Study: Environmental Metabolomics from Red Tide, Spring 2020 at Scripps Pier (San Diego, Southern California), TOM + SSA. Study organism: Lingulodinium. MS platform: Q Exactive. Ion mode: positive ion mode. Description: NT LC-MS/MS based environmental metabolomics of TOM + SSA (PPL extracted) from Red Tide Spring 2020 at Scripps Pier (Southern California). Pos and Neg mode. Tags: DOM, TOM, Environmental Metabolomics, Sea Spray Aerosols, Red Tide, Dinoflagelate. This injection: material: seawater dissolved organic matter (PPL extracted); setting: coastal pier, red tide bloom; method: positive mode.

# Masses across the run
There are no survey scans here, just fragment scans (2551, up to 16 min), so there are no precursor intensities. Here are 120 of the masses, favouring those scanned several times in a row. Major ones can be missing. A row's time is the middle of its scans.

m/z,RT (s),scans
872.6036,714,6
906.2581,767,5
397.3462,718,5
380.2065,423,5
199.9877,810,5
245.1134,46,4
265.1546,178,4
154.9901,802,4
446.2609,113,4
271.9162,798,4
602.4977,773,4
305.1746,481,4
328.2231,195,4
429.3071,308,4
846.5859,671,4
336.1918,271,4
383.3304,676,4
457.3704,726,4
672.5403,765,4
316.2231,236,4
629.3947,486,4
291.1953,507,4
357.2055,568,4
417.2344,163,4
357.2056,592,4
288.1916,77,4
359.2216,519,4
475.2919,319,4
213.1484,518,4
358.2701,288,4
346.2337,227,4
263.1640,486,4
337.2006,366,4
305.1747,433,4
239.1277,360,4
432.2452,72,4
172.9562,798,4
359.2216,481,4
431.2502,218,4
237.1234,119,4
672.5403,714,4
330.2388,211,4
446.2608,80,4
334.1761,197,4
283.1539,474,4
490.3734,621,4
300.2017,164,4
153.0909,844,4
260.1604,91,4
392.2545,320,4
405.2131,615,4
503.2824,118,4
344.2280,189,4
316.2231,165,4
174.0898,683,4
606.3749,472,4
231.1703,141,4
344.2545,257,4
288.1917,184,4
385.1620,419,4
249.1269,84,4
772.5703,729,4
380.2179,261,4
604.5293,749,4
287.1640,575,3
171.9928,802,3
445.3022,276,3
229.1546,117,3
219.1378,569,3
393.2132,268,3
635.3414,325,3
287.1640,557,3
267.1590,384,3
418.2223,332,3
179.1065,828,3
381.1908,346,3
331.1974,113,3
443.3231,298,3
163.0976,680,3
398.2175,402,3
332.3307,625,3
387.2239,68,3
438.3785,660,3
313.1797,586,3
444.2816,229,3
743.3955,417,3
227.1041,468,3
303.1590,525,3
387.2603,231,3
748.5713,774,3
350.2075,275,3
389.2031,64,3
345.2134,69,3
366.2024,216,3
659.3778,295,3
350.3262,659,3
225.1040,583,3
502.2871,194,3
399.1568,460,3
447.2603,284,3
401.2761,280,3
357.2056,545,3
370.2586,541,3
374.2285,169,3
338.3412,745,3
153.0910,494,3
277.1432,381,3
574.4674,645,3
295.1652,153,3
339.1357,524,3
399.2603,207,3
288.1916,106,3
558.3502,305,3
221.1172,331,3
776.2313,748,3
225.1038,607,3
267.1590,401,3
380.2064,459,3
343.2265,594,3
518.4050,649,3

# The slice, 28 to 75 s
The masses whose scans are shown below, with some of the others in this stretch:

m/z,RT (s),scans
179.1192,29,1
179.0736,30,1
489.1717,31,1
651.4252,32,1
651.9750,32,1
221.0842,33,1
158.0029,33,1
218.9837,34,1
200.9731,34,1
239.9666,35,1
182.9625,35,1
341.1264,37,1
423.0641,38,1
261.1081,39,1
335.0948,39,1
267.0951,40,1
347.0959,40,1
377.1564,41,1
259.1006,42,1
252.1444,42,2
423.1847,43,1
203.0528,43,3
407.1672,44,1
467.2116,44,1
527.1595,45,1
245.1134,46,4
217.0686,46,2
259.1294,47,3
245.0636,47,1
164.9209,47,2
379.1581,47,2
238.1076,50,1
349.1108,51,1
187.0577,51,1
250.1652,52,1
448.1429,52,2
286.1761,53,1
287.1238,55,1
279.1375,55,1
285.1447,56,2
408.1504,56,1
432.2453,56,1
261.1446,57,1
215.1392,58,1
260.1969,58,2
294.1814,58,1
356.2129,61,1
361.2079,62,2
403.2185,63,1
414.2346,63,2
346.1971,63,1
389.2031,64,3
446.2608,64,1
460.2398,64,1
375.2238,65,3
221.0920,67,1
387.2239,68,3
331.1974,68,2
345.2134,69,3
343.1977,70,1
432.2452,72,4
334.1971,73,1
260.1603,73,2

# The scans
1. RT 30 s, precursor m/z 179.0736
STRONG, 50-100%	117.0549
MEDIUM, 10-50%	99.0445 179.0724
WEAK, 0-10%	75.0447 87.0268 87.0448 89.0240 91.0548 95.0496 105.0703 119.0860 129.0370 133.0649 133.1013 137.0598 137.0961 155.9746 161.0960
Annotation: C7H15O3S+; most likely C7H15O3S as [M]+. No structure assigned. Estimated probability 0.81.
Annotated peaks:
  75.0447 C3H7O2+
  89.0240 C3H5O3+
  91.0548 C7H7+
  95.0496 C6H7O+
  99.0445 C5H7O2+
  117.0549 C5H9O3+
  129.0370 C6H9OS+
  179.0724 C7H15O3S+ (precursor)
Structure candidates for C7H15O3S [M]+, most likely first:
  (4-carboxy-3-hydroxybutyl)-dimethylsulfanium, C[S+](C)CCC(O)CC(=O)O, p=39%
  COC(=O)C(O)CC[S+](C)C (in silico), p=3%
  none of these, p=58%

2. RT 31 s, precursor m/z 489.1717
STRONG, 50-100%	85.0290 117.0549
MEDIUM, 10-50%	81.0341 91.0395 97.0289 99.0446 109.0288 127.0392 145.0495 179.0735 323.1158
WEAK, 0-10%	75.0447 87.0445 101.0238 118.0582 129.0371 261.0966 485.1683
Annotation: Candidate ion formulas, none certain: C20H29N2O12+, score 0.62. If right, neutral C20H28N2O12, [M+H]+. Assuming C20H29N2O12+: assigned product ions: 261.0966 C11H17O7+, 145.0495 C6H9O4+, 127.0392 C6H7O3+, 117.0549 C5H9O3+, 109.0288 C6H5O2+, 101.0238 C4H5O3+, 99.0446 C5H7O2+, 97.0289 C5H5O2+, 91.0395 C3H7O3+, 87.0445 C4H7O2+, 85.0290 C4H5O2+, 81.0341 C5H5O+. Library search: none.

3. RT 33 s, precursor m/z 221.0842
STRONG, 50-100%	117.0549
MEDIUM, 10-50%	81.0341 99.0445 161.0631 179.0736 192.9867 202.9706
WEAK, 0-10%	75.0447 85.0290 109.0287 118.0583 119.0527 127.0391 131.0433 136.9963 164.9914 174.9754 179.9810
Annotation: Best ion formula, uncertain: C9H17O4S+. The call may need more than this one scan. Estimated probability 0.71.
Annotated peaks:
  81.0341 C5H5O+
  85.0290 C4H5O2+
  99.0445 C5H7O2+
  109.0287 C6H5O2+
  117.0549 C5H9O3+
  119.0527 C5H11OS+
  127.0391 C6H7O3+
  161.0631 C7H13O2S+
  179.0736 C7H15O3S+

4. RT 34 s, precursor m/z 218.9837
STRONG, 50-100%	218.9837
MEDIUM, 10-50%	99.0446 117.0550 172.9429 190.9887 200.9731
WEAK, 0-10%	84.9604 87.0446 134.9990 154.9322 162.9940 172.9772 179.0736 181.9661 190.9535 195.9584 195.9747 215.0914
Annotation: Reads as inorganic or metal-containing ion. A better scan would help confirm this. Estimated probability 0.78.

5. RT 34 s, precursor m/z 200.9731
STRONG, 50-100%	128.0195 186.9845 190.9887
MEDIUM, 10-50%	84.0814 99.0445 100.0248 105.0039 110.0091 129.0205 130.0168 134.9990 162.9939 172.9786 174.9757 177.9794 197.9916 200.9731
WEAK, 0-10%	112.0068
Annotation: Reads as calcium adduct ion (CaC8H3NO3+). A better scan would help confirm this. Estimated probability 0.91.

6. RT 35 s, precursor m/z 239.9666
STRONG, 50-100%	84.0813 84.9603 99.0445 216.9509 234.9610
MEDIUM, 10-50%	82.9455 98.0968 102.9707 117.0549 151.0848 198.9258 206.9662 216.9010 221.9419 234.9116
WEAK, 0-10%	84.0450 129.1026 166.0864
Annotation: Reads as inorganic or metal-containing ion. A better scan would help confirm this. Estimated probability 0.78.

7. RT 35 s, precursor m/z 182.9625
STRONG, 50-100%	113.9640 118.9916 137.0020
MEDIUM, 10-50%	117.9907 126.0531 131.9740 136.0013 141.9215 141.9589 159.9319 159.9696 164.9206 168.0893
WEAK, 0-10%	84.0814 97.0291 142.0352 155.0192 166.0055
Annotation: Formula: undetermined. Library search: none.

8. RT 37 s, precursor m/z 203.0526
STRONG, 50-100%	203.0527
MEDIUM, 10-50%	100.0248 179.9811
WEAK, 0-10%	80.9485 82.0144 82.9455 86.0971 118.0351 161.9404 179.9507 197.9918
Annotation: Best ion formula, uncertain: C6H12NaO6+. A better scan would help confirm this.

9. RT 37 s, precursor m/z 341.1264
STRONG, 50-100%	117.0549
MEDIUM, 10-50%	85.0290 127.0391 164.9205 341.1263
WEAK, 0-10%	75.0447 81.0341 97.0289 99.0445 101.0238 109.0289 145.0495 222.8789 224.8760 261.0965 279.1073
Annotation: Best ion formula, uncertain: C13H25O8S+. Estimated probability 0.75.
Annotated peaks:
  81.0341 C5H5O+
  85.0290 C4H5O2+
  97.0289 C5H5O2+
  99.0445 C5H7O2+
  117.0549 C5H9O3+
  127.0391 C6H7O3+
  145.0495 C6H9O4+
  341.1263 C13H25O8S+ (precursor)

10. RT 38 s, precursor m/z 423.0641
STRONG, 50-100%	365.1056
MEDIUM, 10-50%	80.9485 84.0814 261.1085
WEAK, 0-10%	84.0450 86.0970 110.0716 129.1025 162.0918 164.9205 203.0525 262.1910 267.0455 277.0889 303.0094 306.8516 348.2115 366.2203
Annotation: Low-mass fragments fit 129.1025 C6H13N2O+, 84.0814 C5H10N+. Formula: undetermined. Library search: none.

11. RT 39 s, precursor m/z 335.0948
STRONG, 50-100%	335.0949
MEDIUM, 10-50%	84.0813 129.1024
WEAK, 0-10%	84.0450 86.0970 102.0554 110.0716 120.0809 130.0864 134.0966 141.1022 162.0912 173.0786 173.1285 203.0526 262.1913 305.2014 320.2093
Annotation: Precursor loses C5H8O4 to 203.0526. Low-mass fragments fit 141.1022 C7H13N2O+, 134.0966 C9H12N+, 130.0864 C6H12NO2+, 129.1024 C6H13N2O+, 110.0716 C5H8N3+, 102.0554 C4H8NO2+, 86.0970 C5H12N+, 84.0813 C5H10N+, 84.0450 C4H6NO+. Possible markers: 110.0716 (histidine immonium), 86.0970 (leucine or isoleucine immonium), 84.0813 (lysine or pipecolate immonium). Formula: undetermined. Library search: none.

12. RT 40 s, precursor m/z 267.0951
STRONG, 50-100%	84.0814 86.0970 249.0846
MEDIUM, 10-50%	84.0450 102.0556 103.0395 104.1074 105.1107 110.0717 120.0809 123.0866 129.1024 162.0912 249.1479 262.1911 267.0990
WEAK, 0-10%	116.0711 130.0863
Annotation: Likely Palythine, COC1=C(NCC(=O)O)CC(O)(CO)CC1=N (C10H16N2O5, [M+Na]+). Estimated probability 0.73. Likely class: Carboxylic acids and derivatives. Another ion of the same compound would help confirm this.
Annotated peaks:
  84.0450 C4H6NO+
  84.0814 C5H10N+
  86.0970 C5H12N+
  102.0556 C4H8NO2+
  103.0395 C4H7O3+
  104.1074 C5H14NO+
  116.0711 C5H10NO2+
  129.1024 C6H13N2O+
  130.0863 C6H12NO2+
  249.0846 C10H14N2NaO4+

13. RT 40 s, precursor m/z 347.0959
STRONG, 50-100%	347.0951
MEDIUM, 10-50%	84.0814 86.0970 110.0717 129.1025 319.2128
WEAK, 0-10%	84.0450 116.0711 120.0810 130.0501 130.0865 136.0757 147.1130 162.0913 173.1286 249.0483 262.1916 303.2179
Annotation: Low-mass fragments fit 136.0757 C8H10NO+, 130.0865 C6H12NO2+, 130.0501 C5H8NO3+, 129.1025 C6H13N2O+, 116.0711 C5H10NO2+, 110.0717 C5H8N3+, 86.0970 C5H12N+, 84.0814 C5H10N+, 84.0450 C4H6NO+. Possible markers: 110.0717 (histidine immonium), 86.0970 (leucine or isoleucine immonium), 84.0814 (lysine or pipecolate immonium). Formula: undetermined. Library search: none.

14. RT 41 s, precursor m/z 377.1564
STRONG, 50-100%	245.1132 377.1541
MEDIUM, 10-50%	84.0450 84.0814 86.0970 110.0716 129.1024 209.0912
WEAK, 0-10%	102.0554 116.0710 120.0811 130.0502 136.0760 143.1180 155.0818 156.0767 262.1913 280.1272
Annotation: Low-mass fragments fit 156.0767 C6H10N3O2+, 155.0818 C7H11N2O2+, 143.1180 C7H15N2O+, 136.0760 C8H10NO+, 130.0502 C5H8NO3+, 129.1024 C6H13N2O+, 116.0710 C5H10NO2+, 110.0716 C5H8N3+, 102.0554 C4H8NO2+, 86.0970 C5H12N+, 84.0814 C5H10N+, 84.0450 C4H6NO+. Possible markers: 136.0760 (tyrosine immonium), 110.0716 (histidine immonium), 86.0970 (leucine or isoleucine immonium). Candidate ion formulas, none certain: C16H21N6O5+, score 0.28. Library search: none.

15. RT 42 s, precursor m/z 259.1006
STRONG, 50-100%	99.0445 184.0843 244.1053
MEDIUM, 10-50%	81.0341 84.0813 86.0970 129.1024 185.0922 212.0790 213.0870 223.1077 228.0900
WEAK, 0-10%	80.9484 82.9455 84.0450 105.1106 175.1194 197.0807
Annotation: Low-mass fragments fit 99.0445 C5H7O2+, 81.0341 C5H5O+. Formula: undetermined. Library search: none.

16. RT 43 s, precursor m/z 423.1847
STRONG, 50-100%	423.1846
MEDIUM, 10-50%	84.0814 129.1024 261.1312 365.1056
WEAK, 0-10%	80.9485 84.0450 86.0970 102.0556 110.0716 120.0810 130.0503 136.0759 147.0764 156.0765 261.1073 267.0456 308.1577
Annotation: Low-mass fragments fit 136.0759 C8H10NO+, 129.1024 C6H13N2O+, 110.0716 C5H8N3+, 86.0970 C5H12N+, 84.0814 C5H10N+, 84.0450 C4H6NO+. Possible markers: 86.0970 (leucine or isoleucine immonium), 84.0814 (lysine or pipecolate immonium). Formula: undetermined. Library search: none.

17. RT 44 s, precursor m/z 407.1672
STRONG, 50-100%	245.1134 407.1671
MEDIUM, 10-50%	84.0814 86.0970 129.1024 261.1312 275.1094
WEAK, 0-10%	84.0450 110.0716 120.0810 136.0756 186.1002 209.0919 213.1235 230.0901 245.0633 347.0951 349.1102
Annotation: C16H27N2O10+; most likely C16H26N2O10 as [M+H]+. No structure assigned. Estimated probability 0.79.
Annotated peaks:
  84.0450 C4H6NO+
  84.0814 C5H10N+
  86.0970 C5H12N+
  129.1024 C6H13N2O+
  136.0756 C8H10NO+
  209.0919 C10H13N2O3+
  213.1235 C10H17N2O3+
  245.1134 C10H17N2O5+
  275.1094 C7H19N2O9+
  407.1671 C16H27N2O10+ (precursor)
Structure candidates for C16H26N2O10 [M+H]+, most likely first:
  COC1=C(N)CC(O)(COC2C(CO)OC(O)C(O)C2O)CC1=NCC(=O)O (in silico), p=14%
  none of these, p=86%

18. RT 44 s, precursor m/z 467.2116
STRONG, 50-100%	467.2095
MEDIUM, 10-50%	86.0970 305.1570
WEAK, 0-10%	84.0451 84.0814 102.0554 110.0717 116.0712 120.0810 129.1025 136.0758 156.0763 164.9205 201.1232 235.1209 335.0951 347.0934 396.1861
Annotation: Low-mass fragments fit 136.0758 C8H10NO+, 129.1025 C6H13N2O+, 116.0712 C5H10NO2+, 110.0717 C5H8N3+, 102.0554 C4H8NO2+, 86.0970 C5H12N+, 84.0814 C5H10N+, 84.0451 C4H6NO+. Possible markers: 136.0758 (tyrosine immonium), 110.0717 (histidine immonium), 86.0970 (leucine or isoleucine immonium). Formula: undetermined. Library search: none.

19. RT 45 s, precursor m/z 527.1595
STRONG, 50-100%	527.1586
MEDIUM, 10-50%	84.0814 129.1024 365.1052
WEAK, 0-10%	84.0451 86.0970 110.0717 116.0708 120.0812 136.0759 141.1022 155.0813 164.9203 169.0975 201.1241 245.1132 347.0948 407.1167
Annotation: Low-mass fragments fit 169.0975 C8H13N2O2+, 141.1022 C7H13N2O+, 136.0759 C8H10NO+, 129.1024 C6H13N2O+, 116.0708 C5H10NO2+, 110.0717 C5H8N3+, 86.0970 C5H12N+, 84.0814 C5H10N+, 84.0451 C4H6NO+. Possible markers: 136.0759 (tyrosine immonium), 110.0717 (histidine immonium), 86.0970 (leucine or isoleucine immonium). Formula: undetermined. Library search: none.

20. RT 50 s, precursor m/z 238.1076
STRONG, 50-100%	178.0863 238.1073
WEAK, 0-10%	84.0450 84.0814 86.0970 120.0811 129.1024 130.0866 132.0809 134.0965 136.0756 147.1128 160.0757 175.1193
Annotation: C12H16NO4+; most likely C12H15NO4 as [M+H]+. No structure assigned. Estimated probability 0.89.
Annotated peaks:
  84.0814 C5H10N+
  86.0970 C5H12N+
  178.0863 C10H12NO2+
  238.1073 C12H16NO4+ (precursor)

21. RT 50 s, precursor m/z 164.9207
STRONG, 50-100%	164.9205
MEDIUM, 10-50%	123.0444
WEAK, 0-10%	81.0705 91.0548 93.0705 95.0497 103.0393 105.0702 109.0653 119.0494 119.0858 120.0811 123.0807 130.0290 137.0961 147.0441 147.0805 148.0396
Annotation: Formula: undetermined. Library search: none.

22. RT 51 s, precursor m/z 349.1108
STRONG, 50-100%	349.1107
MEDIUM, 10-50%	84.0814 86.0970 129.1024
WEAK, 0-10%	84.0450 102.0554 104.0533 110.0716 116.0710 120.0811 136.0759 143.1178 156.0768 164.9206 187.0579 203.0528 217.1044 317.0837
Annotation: Precursor loses C6H10O4 to 203.0528, C6H10O5 to 187.0579. Low-mass fragments fit 156.0768 C6H10N3O2+, 143.1178 C7H15N2O+, 136.0759 C8H10NO+, 129.1024 C6H13N2O+, 116.0710 C5H10NO2+, 110.0716 C5H8N3+, 102.0554 C4H8NO2+, 86.0970 C5H12N+, 84.0814 C5H10N+, 84.0450 C4H6NO+. Possible markers: 136.0759 (tyrosine immonium), 110.0716 (histidine immonium), 86.0970 (leucine or isoleucine immonium). Formula: undetermined. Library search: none.

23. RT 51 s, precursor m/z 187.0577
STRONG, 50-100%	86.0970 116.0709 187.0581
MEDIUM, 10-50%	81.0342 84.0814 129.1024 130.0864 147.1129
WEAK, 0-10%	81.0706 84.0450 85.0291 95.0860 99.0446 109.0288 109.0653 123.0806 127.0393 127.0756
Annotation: Low-mass fragments fit 84.0450 C4H6NO+. Formula: undetermined. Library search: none.

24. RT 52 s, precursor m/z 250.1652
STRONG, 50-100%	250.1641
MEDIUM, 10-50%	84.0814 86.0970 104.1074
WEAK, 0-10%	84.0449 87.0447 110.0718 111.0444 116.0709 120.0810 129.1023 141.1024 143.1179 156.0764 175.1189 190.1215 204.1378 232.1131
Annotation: Precursor loses C6H10O4 to 104.1074. Low-mass fragments fit 143.1179 C7H15N2O+, 141.1024 C7H13N2O+, 129.1023 C6H13N2O+, 116.0709 C5H10NO2+, 110.0718 C5H8N3+, 104.1074 C5H14NO+, 87.0447 C4H7O2+, 86.0970 C5H12N+, 84.0814 C5H10N+. Possible markers: 104.1074 (choline), 86.0970 (leucine or isoleucine immonium), 84.0814 (lysine or pipecolate immonium). Candidate ion formulas, none certain: C11H24NO5+, score 0.27. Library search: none.

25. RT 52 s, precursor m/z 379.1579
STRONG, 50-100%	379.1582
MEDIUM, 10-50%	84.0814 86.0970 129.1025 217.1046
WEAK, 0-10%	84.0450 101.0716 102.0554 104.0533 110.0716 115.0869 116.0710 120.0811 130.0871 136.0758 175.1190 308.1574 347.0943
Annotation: Precursor loses C6H10O5 to 217.1046. Low-mass fragments fit 136.0758 C8H10NO+, 130.0871 C6H12NO2+, 129.1025 C6H13N2O+, 116.0710 C5H10NO2+, 115.0869 C5H11N2O+, 110.0716 C5H8N3+, 102.0554 C4H8NO2+, 101.0716 C4H9N2O+, 86.0970 C5H12N+, 84.0814 C5H10N+, 84.0450 C4H6NO+. Possible markers: 110.0716 (histidine immonium), 86.0970 (leucine or isoleucine immonium), 84.0814 (lysine or pipecolate immonium). Formula: undetermined. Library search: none.

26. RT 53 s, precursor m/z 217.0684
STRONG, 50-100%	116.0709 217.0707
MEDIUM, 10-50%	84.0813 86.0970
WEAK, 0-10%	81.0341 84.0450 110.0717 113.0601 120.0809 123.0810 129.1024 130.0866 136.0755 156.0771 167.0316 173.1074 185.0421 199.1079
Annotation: Low-mass fragments fit 156.0771 C6H10N3O2+, 110.0717 C5H8N3+, 84.0450 C4H6NO+. Formula: undetermined. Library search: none.

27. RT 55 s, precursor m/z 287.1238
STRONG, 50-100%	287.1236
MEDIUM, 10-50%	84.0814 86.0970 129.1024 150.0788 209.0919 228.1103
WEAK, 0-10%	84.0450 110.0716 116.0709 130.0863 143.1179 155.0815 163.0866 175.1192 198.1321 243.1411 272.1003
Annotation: Best ion formula, uncertain: C12H19N2O6+. Estimated probability 0.67.
Annotated peaks:
  84.0450 C4H6NO+
  84.0814 C5H10N+
  86.0970 C5H12N+
  116.0709 C5H10NO2+
  129.1024 C6H13N2O+
  130.0863 C6H12NO2+
  143.1179 C7H15N2O+
  150.0788 C8H10N2O+•
  155.0815 C7H11N2O2+
  163.0866 C9H11N2O+
  209.0919 C10H13N2O3+
  228.1103 C10H16N2O4+•
  272.1003 C11H16N2O6+•
  287.1236 C12H19N2O6+ (precursor)

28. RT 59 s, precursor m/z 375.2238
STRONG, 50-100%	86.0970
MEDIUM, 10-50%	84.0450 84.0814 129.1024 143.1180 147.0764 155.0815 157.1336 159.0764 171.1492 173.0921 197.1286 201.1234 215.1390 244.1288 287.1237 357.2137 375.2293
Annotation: Best ion formula, uncertain: C16H31N4O6+. Estimated probability 0.84.
Annotated peaks:
  84.0450 C4H6NO+
  84.0814 C5H10N+
  86.0970 C5H12N+
  129.1024 C6H13N2O+
  143.1180 C7H15N2O+
  147.0764 C5H11N2O3+
  155.0815 C7H11N2O2+
  157.1336 C8H17N2O+
  159.0764 C6H11N2O3+
  171.1492 C9H19N2O+
  173.0921 C7H13N2O3+
  197.1286 C10H17N2O2+
  201.1234 C9H17N2O3+
  215.1390 C10H19N2O3+
  244.1288 C10H18N3O4+
  287.1237 C12H19N2O6+
  357.2137 C16H29N4O5+
Structure candidates for C16H30N4O6 [M+H]+, most likely first:
  Lys-Asp-Ile, CCC(C)C(NC(=O)C(CC(=O)O)NC(=O)C(N)CCCCN)C(=O)O, p=14%
  isoleucylaspartyllysine, CCC(C)C(N)C(=O)NC(CC(=O)O)C(=O)NC(CCCCN)C(=O)O, p=8%
  Lys-Ile-Asp, CCC(C)C(NC(=O)C(N)CCCCN)C(=O)NC(CC(=O)O)C(=O)O, p=5%
  leucylaspartyllysine, CC(C)CC(N)C(=O)NC(CC(=O)O)C(=O)NC(CCCCN)C(=O)O, p=5%
  Ile-Lys-Asp, CCC(C)C(N)C(=O)NC(CCCCN)C(=O)NC(CC(=O)O)C(=O)O, p=4%
  none of these, p=64%

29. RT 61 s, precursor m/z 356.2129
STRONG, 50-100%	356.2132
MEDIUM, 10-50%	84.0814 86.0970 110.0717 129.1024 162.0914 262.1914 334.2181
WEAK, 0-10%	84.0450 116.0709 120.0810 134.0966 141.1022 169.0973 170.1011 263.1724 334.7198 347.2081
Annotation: Low-mass fragments fit 169.0973 C8H13N2O2+, 141.1022 C7H13N2O+, 134.0966 C9H12N+, 129.1024 C6H13N2O+, 116.0709 C5H10NO2+, 110.0717 C5H8N3+, 86.0970 C5H12N+, 84.0814 C5H10N+, 84.0450 C4H6NO+. Possible markers: 110.0717 (histidine immonium), 86.0970 (leucine or isoleucine immonium), 84.0814 (lysine or pipecolate immonium). Formula: undetermined. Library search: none.

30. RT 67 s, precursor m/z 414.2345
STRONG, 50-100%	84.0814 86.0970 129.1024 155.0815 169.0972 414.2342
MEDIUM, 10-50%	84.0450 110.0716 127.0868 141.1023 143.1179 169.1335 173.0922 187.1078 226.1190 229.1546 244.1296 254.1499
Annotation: Best ion formula, uncertain: C18H32N5O6+. A better scan would help confirm this. Estimated probability 0.70.
Annotated peaks:
  84.0450 C4H6NO+
  84.0814 C5H10N+
  86.0970 C5H12N+
  110.0716 C5H8N3+
  127.0868 C6H11N2O+
  129.1024 C6H13N2O+
  141.1023 C7H13N2O+
  143.1179 C7H15N2O+
  155.0815 C7H11N2O2+
  169.0972 C8H13N2O2+
  169.1335 C9H17N2O+
  173.0922 C7H13N2O3+
  187.1078 C8H15N2O3+
  226.1190 C10H16N3O3+
  229.1546 C11H21N2O3+
  244.1296 C10H18N3O4+
  254.1499 C12H20N3O3+
  414.2342 C18H32N5O6+ (precursor)

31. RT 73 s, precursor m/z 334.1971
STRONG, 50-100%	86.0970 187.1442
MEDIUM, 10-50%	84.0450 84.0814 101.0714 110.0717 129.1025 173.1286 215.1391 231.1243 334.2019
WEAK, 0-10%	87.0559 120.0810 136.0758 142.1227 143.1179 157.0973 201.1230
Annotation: Tentatively Leu-Thr-Thr, CC(C)CC(N)C(=O)NC(C(=O)NC(C(=O)O)C(C)O)C(C)O or a related isomer (C14H27N3O6, [M+H]+). Estimated probability 0.51.
Annotated peaks:
  84.0450 C4H6NO+
  84.0814 C5H10N+
  86.0970 C5H12N+
  87.0559 C3H7N2O+
  101.0714 C4H9N2O+
  110.0717 C5H8N3+
  129.1025 C6H13N2O+
  136.0758 C8H10NO+
  142.1227 C8H16NO+
  143.1179 C7H15N2O+
  157.0973 C7H13N2O2+
  173.1286 C8H17N2O2+
  187.1442 C9H19N2O2+
  201.1230 C9H17N2O3+
  215.1391 C10H19N2O3+
Structure candidates for C14H27N3O6 [M+H]+, most likely first:
  Leu-Thr-Thr, CC(C)CC(N)C(=O)NC(C(=O)NC(C(=O)O)C(C)O)C(C)O, p=28%
  Ile-Thr-Thr, CCC(C)C(N)C(=O)NC(C(=O)NC(C(=O)O)C(C)O)C(C)O, p=8%
  none of these, p=64%

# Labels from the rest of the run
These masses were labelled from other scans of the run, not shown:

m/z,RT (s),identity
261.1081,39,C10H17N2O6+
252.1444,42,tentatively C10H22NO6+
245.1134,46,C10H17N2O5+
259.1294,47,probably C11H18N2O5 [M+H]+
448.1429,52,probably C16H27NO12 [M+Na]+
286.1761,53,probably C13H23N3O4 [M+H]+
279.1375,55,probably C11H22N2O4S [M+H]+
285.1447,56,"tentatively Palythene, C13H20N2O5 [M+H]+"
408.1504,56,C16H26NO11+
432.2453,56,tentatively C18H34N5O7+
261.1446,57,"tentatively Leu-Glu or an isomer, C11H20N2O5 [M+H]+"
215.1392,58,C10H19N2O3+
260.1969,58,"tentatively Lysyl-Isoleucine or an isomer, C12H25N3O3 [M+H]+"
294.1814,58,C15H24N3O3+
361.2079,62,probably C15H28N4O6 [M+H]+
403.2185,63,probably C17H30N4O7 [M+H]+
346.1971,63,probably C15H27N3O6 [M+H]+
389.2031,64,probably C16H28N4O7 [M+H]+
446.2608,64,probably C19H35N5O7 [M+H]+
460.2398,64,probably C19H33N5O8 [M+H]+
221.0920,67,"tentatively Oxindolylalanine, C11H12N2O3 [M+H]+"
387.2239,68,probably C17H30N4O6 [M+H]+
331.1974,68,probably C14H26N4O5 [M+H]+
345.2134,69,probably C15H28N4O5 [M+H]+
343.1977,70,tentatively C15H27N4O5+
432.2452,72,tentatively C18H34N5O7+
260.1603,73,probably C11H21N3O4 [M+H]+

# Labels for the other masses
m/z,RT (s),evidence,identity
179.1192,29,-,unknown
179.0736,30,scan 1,probably C7H15O3S [M]+
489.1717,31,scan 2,unknown
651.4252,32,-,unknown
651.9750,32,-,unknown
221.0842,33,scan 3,tentatively C9H17O4S+
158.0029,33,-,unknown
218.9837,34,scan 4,probably an inorganic or metal-containing ion
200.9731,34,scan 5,probably a calcium adduct ion
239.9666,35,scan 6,probably an inorganic or metal-containing ion
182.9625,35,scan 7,unknown
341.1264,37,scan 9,tentatively C13H25O8S+
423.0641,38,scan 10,unknown
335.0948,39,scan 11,unknown
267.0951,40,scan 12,"likely Palythine, C10H16N2O5 [M+Na]+"
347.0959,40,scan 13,unknown
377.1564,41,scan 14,unknown
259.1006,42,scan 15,unknown
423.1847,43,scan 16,unknown
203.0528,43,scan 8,tentatively C6H12NaO6+
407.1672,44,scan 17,probably C16H26N2O10 [M+H]+
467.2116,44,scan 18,unknown
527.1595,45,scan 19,unknown
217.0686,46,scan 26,unknown
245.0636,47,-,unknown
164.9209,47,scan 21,unknown
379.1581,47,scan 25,unknown
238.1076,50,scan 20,probably C12H15NO4 [M+H]+
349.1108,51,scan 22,unknown
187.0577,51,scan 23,unknown
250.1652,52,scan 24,unknown
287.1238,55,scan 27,tentatively C12H19N2O6+
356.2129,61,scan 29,unknown
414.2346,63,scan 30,tentatively C18H32N5O6+
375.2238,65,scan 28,tentatively C16H31N4O6+
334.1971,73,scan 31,"tentatively Leu-Thr-Thr or an isomer, C14H27N3O6 [M+H]+"